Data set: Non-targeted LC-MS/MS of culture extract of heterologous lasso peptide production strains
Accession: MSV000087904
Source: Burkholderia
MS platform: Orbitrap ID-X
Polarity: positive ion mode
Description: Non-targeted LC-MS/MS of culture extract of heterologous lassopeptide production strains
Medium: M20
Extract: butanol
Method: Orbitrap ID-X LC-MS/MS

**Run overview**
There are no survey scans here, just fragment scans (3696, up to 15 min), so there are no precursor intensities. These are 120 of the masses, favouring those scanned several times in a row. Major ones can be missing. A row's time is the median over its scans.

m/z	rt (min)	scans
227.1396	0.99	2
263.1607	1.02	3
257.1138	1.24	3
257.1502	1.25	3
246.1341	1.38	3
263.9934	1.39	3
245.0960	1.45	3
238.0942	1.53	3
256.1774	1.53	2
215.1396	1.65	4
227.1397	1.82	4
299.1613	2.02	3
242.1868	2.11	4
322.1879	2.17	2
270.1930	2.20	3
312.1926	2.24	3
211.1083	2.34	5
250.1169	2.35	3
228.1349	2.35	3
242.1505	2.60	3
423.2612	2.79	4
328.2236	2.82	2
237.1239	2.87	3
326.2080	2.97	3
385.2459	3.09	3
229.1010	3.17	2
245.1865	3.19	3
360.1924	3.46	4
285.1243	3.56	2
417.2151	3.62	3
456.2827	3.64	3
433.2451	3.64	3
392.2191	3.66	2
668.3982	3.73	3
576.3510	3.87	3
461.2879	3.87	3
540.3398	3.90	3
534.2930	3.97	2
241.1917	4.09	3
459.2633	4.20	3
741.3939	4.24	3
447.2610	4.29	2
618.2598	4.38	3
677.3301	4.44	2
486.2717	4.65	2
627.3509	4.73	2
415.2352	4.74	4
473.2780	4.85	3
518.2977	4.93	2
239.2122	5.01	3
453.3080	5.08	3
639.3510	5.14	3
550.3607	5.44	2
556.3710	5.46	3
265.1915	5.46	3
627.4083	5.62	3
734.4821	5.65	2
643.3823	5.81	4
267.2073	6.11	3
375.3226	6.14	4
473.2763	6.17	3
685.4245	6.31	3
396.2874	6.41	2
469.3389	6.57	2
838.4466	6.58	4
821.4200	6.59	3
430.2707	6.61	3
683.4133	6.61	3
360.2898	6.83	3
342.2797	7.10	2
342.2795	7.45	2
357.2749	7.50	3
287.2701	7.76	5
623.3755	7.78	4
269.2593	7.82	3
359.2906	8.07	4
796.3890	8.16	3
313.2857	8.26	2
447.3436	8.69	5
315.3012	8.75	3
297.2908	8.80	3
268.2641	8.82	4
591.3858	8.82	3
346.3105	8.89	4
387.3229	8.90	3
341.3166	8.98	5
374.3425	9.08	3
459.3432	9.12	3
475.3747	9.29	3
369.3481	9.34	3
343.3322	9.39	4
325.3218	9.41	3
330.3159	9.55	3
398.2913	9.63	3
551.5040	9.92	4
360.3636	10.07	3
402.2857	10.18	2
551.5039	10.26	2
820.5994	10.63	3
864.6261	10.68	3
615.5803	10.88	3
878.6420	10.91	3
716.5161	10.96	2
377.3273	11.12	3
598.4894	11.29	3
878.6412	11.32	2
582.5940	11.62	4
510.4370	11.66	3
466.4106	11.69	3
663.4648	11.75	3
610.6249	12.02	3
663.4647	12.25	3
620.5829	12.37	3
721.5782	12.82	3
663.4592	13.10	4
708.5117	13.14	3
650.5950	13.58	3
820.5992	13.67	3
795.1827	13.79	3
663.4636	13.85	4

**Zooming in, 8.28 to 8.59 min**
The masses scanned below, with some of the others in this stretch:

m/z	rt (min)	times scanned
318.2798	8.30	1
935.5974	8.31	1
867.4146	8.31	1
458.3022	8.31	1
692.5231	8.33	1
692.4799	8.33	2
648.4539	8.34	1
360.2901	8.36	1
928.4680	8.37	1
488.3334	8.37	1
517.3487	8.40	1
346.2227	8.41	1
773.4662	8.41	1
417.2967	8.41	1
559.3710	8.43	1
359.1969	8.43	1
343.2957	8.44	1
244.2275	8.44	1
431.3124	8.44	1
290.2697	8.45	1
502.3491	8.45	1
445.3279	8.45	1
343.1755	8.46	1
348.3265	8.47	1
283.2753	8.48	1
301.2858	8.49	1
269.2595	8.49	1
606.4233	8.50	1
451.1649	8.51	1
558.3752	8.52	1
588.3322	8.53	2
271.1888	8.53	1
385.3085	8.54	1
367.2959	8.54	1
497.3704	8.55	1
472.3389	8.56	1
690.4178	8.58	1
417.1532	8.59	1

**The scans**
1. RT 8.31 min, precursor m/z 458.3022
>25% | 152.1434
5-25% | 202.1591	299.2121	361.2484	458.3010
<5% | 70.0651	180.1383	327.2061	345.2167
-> Ion C26H40N3O4+, likely [M+H]+ of C26H39N3O4; structure open. Confidence 0.79. Likely class: Carboxylic acids and derivatives.
Peaks: 152.1434 C10H18N+; 202.1591 C14H20N+; 299.2121 C19H27N2O+; 361.2484 C21H33N2O3+ (C5H7NO lost); 458.3010 C26H40N3O4+ precursor

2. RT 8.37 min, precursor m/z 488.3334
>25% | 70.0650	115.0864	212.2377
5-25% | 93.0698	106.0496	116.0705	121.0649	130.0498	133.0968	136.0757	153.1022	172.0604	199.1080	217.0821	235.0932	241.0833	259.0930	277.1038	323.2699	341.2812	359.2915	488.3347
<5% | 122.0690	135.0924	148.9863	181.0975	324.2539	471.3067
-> Ion C24H46N3O7+, likely [M+H]+ of C24H45N3O7; structure open. Confidence 0.71.
Peaks: 70.0650 C4H8N+; 93.0698 C7H9+; 106.0496 C3H8NO3+; 115.0864 C5H11N2O+; 116.0705 C5H10NO2+; 121.0649 C8H9O+; 130.0498 C5H8NO3+; 133.0968 C5H13N2O2+; 135.0924 C8H11N2+; 136.0757 C8H10NO+; 153.1022 C8H13N2O+; 172.0604 C7H10NO4+; 199.1080 C9H15N2O3+; 212.2377 C14H30N+; 217.0821 C8H13N2O5+; 235.0932 C8H15N2O6+; 259.0930 C10H15N2O6+; 277.1038 C10H17N2O7+; 323.2699 C19H35N2O2+; 341.2812 C19H37N2O3+; 359.2915 C19H39N2O4+; 471.3067 C24H43N2O7+ (NH3 lost); 488.3347 C24H46N3O7+ precursor

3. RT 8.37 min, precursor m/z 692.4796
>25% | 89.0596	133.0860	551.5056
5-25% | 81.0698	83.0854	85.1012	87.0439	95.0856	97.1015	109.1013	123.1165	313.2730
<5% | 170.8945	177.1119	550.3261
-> Low-mass fragments fit 133.0860 C6H13O3+, 123.1165 C9H15+, 109.1013 C8H13+, 97.1015 C7H13+, 95.0856 C7H11+, 89.0596 C4H9O2+, 87.0439 C4H7O2+, 85.1012 C6H13+, 83.0854 C6H11+, 81.0698 C6H9+. Possible markers: 133.0860 (polyethylene glycol unit), 89.0596 (polyethylene glycol unit). Formula candidates: C36H70NO9S+ 0.17.

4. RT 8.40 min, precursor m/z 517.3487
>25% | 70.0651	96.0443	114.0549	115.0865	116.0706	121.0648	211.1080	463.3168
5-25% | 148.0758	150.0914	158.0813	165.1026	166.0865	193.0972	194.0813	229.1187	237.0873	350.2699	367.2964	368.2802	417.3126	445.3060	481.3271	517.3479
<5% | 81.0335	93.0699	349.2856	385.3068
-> Ion C26H49N2O8+, likely [M+H]+ of C26H48N2O8; structure open. Confidence 0.84.
Peaks: 70.0651 C4H8N+; 81.0335 C5H5O+; 93.0699 C7H9+; 96.0443 C5H6NO+; 114.0549 C5H8NO2+; 115.0865 C5H11N2O+; 116.0706 C5H10NO2+; 121.0648 C8H9O+; 148.0758 C9H10NO+; 150.0914 C9H12NO+; 158.0813 C7H12NO3+; 165.1026 C9H13N2O+; 166.0865 C9H12NO2+; 193.0972 C10H13N2O2+; 194.0813 C10H12NO3+; 211.1080 C10H15N2O3+; 229.1187 C10H17N2O4+; 237.0873 C11H13N2O4+; 349.2856 C21H37N2O2+; 350.2699 C21H36NO3+; 367.2964 C21H39N2O3+; 368.2802 C21H38NO4+; 417.3126 C25H41N2O3+; 445.3060 C26H41N2O4+; 463.3168 C26H43N2O5+ (3 H2O lost); 481.3271 C26H45N2O6+ (2 H2O lost); 517.3479 C26H49N2O8+ precursor

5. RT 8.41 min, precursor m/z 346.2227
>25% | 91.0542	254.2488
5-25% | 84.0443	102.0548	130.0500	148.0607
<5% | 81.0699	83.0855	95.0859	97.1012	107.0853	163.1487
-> Best ion formula, uncertain: C17H32NO6+. This spectrum alone may not be enough to confirm it. Confidence 0.75.
Peaks: 91.0542 C7H7+

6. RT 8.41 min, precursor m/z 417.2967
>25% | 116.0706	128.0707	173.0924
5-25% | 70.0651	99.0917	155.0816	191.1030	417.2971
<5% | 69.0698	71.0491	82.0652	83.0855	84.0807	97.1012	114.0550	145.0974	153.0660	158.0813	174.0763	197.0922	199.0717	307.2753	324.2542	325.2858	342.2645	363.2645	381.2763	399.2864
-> Ion C21H41N2O6+, likely [M+H]+ of C21H40N2O6; structure open. Confidence 1.00. Likely class: Carboxylic acids and derivatives.
Peaks: 70.0651 C4H8N+; 99.0917 C5H11N2+; 116.0706 C5H10NO2+; 128.0707 C6H10NO2+; 155.0816 C7H11N2O2+; 173.0924 C7H13N2O3+; 191.1030 C7H15N2O4+; 417.2971 C21H41N2O6+ precursor

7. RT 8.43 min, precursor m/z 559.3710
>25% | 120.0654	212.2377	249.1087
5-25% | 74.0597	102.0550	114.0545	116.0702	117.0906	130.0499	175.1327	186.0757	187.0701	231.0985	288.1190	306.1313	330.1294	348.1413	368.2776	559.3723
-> Ion C27H51N4O8+, likely [M+H]+ of C27H50N4O8; structure open. Confidence 0.96. Likely class: Carboxylic acids and derivatives.
Peaks: 74.0597 C3H8NO+; 102.0550 C4H8NO2+; 114.0545 C5H8NO2+; 116.0702 C5H10NO2+; 117.0906 C6H13O2+; 120.0654 C4H10NO3+; 130.0499 C5H8NO3+; 175.1327 C9H19O3+; 186.0757 C8H12NO4+; 212.2377 C14H30N+; 231.0985 C9H15N2O5+; 249.1087 C9H17N2O6+; 288.1190 C11H18N3O6+; 330.1294 C13H20N3O7+; 348.1413 C13H22N3O8+; 368.2776 C19H36N4O3+•; 559.3723 C27H51N4O8+ precursor

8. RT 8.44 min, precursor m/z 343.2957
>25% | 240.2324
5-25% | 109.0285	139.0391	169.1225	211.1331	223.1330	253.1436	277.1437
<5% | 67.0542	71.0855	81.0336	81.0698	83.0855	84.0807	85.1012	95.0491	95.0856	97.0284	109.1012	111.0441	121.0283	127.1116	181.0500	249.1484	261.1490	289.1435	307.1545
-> Composition C19H39N2O3+; not identified further. Confidence 1.00.
Peaks: 109.0285 C6H5O2+; 109.1012 C8H13+; 121.0283 C7H5O2+; 139.0391 C7H7O3+; 169.1225 C10H17O2+; 240.2324 C15H30NO+

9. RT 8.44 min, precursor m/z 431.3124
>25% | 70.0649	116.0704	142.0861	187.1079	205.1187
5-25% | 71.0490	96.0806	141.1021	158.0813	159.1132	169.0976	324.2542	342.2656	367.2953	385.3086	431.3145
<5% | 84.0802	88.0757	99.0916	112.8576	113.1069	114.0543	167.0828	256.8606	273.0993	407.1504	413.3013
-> Ion C22H43N2O6+, likely [M+H]+ of C22H42N2O6; structure open. Confidence 0.97. Likely class: Carboxylic acids and derivatives.
Peaks: 70.0649 C4H8N+; 71.0490 C4H7O+; 84.0802 C5H10N+; 96.0806 C6H10N+; 113.1069 C6H13N2+; 116.0704 C5H10NO2+; 141.1021 C7H13N2O+; 142.0861 C7H12NO2+; 158.0813 C7H12NO3+; 159.1132 C7H15N2O2+; 169.0976 C8H13N2O2+; 187.1079 C8H15N2O3+; 205.1187 C8H17N2O4+; 324.2542 C19H34NO3+; 342.2656 C19H36NO4+ (C3H7NO2 lost); 367.2953 C21H39N2O3+ (CH2O2 + H2O lost); 413.3013 C22H41N2O5+ (H2O lost); 431.3145 C22H43N2O6+ precursor

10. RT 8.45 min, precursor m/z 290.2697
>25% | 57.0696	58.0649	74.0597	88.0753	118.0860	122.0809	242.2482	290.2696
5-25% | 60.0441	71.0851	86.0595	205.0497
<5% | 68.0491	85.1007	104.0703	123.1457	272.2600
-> Ion C16H36NO3+, likely [M+H]+ of C16H35NO3; structure open. Confidence 0.88. Likely class: Organonitrogen compounds.
Possible structures for C16H35NO3 [M+H]+ (probability): N,N-bis(2-hydroxyethyl)dodecan-1-amine oxide, CCCCCCCCCCCC[N+]([O-])(CCO)CCO (49%); none of these (51%)
Peaks: 57.0696 C4H9+; 58.0649 C3H8N+; 60.0441 C2H6NO+; 71.0851 C5H11+; 74.0597 C3H8NO+; 86.0595 C4H8NO+; 88.0753 C4H10NO+; 104.0703 C4H10NO2+; 118.0860 C5H12NO2+; 122.0809 C4H12NO3+; 242.2482 C15H32NO+ (CH4O2 lost); 290.2696 C16H36NO3+ precursor

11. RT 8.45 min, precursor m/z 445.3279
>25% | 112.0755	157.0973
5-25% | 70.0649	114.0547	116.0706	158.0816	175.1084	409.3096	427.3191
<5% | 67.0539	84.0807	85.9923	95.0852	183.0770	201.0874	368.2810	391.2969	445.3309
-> Best ion formula, uncertain: C23H45N2O6+. Confidence 0.51.
Peaks: 70.0649 C4H8N+; 84.0807 C5H10N+; 112.0755 C6H10NO+; 114.0547 C5H8NO2+; 116.0706 C5H10NO2+; 157.0973 C7H13N2O2+; 158.0816 C7H12NO3+; 175.1084 C7H15N2O3+; 183.0770 C8H11N2O3+; 445.3309 C23H45N2O6+ precursor

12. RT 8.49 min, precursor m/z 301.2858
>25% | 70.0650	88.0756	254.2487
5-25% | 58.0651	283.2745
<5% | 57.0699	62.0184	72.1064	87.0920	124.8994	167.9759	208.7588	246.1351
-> Ion C17H37N2O2+, likely [M+H]+ of C17H36N2O2; structure open. Confidence 0.73.
Peaks: 57.0699 C4H9+; 58.0651 C3H8N+; 70.0650 C4H8N+; 88.0756 C4H10NO+; 254.2487 C16H32NO+ (CH5NO lost); 283.2745 C17H35N2O+ (H2O lost)

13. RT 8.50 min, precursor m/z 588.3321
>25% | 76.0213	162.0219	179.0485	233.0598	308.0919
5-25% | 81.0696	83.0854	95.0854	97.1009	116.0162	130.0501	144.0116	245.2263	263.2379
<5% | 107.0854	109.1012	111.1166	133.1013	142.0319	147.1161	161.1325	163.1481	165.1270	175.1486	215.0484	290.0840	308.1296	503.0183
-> Ion C28H50N3O8S+, likely [M+H]+ of C28H49N3O8S; structure open. Confidence 0.87. Likely class: Carboxylic acids and derivatives.
Peaks: 76.0213 C2H6NS+; 81.0696 C6H9+; 83.0854 C6H11+; 95.0854 C7H11+; 97.1009 C7H13+; 109.1012 C8H13+; 116.0162 C4H6NOS+; 130.0501 C5H8NO3+; 144.0116 C5H6NO2S+; 147.1161 C11H15+; 162.0219 C5H8NO3S+; 165.1270 C11H17O+; 245.2263 C18H29+; 263.2379 C18H31O+; 308.1296 C19H18NO3+

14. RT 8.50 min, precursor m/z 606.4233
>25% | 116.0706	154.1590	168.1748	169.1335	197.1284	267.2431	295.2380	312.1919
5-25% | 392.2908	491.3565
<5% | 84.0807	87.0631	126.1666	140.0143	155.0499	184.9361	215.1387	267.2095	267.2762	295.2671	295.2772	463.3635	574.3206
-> Low-mass fragments fit 169.1335 C9H17N2O+, 168.1748 C11H22N+, 154.1590 C10H20N+, 116.0706 C5H10NO2+. Formula candidates: C32H56N5O6+ 0.20.

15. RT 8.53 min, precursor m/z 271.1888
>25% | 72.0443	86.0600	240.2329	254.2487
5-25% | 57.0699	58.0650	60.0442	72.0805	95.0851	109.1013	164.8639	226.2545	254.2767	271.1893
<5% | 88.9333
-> Low-mass fragments fit 109.1013 C8H13+, 95.0851 C7H11+, 72.0805 C4H10N+, 60.0442 C2H6NO+, 58.0650 C3H8N+, 57.0699 C4H9+.

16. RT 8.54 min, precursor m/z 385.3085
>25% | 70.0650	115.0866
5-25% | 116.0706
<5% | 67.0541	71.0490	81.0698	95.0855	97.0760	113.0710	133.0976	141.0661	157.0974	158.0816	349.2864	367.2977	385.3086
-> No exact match. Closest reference: FA 16:1 amide of ornithine ([M+H]+ 369.3112), shifted by +15.9949 (+O). So [M+H]+ of C21H40N2O4. Suggests an extra oxygen (hydroxylated or oxidized form).
Peaks: 67.0541 C5H7+; 70.0650 C4H8N+; 71.0490 C4H7O+; 81.0698 C6H9+; 95.0855 C7H11+; 97.0760 C5H9N2+; 113.0710 C5H9N2O+; 115.0866 C5H11N2O+; 116.0706 C5H10NO2+; 133.0976 C5H13N2O2+; 157.0974 C7H13N2O2+; 349.2864 C21H37N2O2+ (2 H2O lost); 385.3086 C21H41N2O4+ precursor

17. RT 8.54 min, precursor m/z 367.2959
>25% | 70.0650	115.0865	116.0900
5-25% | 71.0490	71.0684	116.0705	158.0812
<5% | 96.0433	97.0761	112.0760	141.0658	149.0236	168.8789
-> Best ion formula, uncertain: C21H39N2O3+. Confidence 0.61.
Possible structures for C21H38N2O3 [M+H]+ (probability): CCCCCCCCCCCCCC(=O)CC(=O)NC1CCCNC1=O (in silico) (14%); none of these (86%)
Peaks: 70.0650 C4H8N+; 71.0490 C4H7O+; 115.0865 C5H11N2O+; 116.0705 C5H10NO2+; 149.0236 C8H5O3+; 158.0812 C7H12NO3+

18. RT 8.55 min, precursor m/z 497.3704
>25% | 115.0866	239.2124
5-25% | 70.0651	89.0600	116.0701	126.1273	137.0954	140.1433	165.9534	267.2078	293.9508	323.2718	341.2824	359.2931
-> Low-mass fragments fit 140.1433 C9H18N+, 126.1273 C8H16N+, 116.0701 C5H10NO2+, 115.0866 C5H11N2O+, 89.0600 C4H9O2+, 70.0651 C4H8N+. Possible markers: 70.0651 (proline immonium). Formula candidates: C26H49N4O5+ 0.26.

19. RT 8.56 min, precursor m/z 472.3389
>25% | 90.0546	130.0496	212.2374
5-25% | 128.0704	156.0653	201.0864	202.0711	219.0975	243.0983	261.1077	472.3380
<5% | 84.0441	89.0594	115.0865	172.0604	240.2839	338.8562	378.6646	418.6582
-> Low-mass fragments fit 130.0496 C5H8NO3+, 90.0546 C3H8NO2+.

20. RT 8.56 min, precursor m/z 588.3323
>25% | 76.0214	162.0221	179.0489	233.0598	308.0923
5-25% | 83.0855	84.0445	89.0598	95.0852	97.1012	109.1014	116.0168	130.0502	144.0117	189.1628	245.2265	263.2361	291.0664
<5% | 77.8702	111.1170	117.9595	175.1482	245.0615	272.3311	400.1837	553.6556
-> Ion C28H50N3O8S+, likely [M+H]+ of C28H49N3O8S; structure open. Confidence 0.86. Likely class: Carboxylic acids and derivatives.
Peaks: 76.0214 C2H6NS+; 83.0855 C6H11+; 84.0445 C4H6NO+; 95.0852 C7H11+; 97.1012 C7H13+; 109.1014 C8H13+; 111.1170 C8H15+; 116.0168 C4H6NOS+; 117.9595 C2NO3S+; 130.0502 C5H8NO3+; 144.0117 C5H6NO2S+; 162.0221 C5H8NO3S+; 245.2265 C18H29+; 263.2361 C18H31O+; 291.0664 C18H11O4+

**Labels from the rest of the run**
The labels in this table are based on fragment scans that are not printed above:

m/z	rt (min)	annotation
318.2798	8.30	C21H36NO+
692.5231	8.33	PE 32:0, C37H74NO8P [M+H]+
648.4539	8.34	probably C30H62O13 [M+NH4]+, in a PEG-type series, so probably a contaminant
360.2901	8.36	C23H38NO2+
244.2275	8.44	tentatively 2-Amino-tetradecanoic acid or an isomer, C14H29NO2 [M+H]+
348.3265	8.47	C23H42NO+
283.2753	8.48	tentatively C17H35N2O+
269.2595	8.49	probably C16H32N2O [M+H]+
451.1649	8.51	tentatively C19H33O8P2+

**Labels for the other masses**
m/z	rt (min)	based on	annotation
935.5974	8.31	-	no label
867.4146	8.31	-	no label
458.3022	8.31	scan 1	probably C26H39N3O4 [M+H]+
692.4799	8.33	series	probably an ethoxylated polymer, in a series 44.026 Da apart in neutral mass
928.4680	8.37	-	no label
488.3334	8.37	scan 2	probably C24H45N3O7 [M+H]+
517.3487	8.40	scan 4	probably C26H48N2O8 [M+H]+
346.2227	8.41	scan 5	tentatively C17H32NO6+
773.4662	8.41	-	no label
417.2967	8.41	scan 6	probably C21H40N2O6 [M+H]+
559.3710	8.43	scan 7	probably C27H50N4O8 [M+H]+
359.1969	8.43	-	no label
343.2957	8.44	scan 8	C19H39N2O3+
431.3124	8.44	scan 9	probably C22H42N2O6 [M+H]+
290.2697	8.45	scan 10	probably C16H35NO3 [M+H]+
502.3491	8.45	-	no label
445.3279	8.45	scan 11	tentatively C23H45N2O6+
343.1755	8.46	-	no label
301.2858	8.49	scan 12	probably C17H36N2O2 [M+H]+
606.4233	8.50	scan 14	no label
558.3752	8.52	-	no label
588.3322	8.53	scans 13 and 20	probably C28H49N3O8S [M+H]+
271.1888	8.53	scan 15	no label
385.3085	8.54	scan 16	probably C21H40N2O4 [M+H]+
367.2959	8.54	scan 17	tentatively C21H39N2O3+
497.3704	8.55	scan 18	no label
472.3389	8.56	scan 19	no label
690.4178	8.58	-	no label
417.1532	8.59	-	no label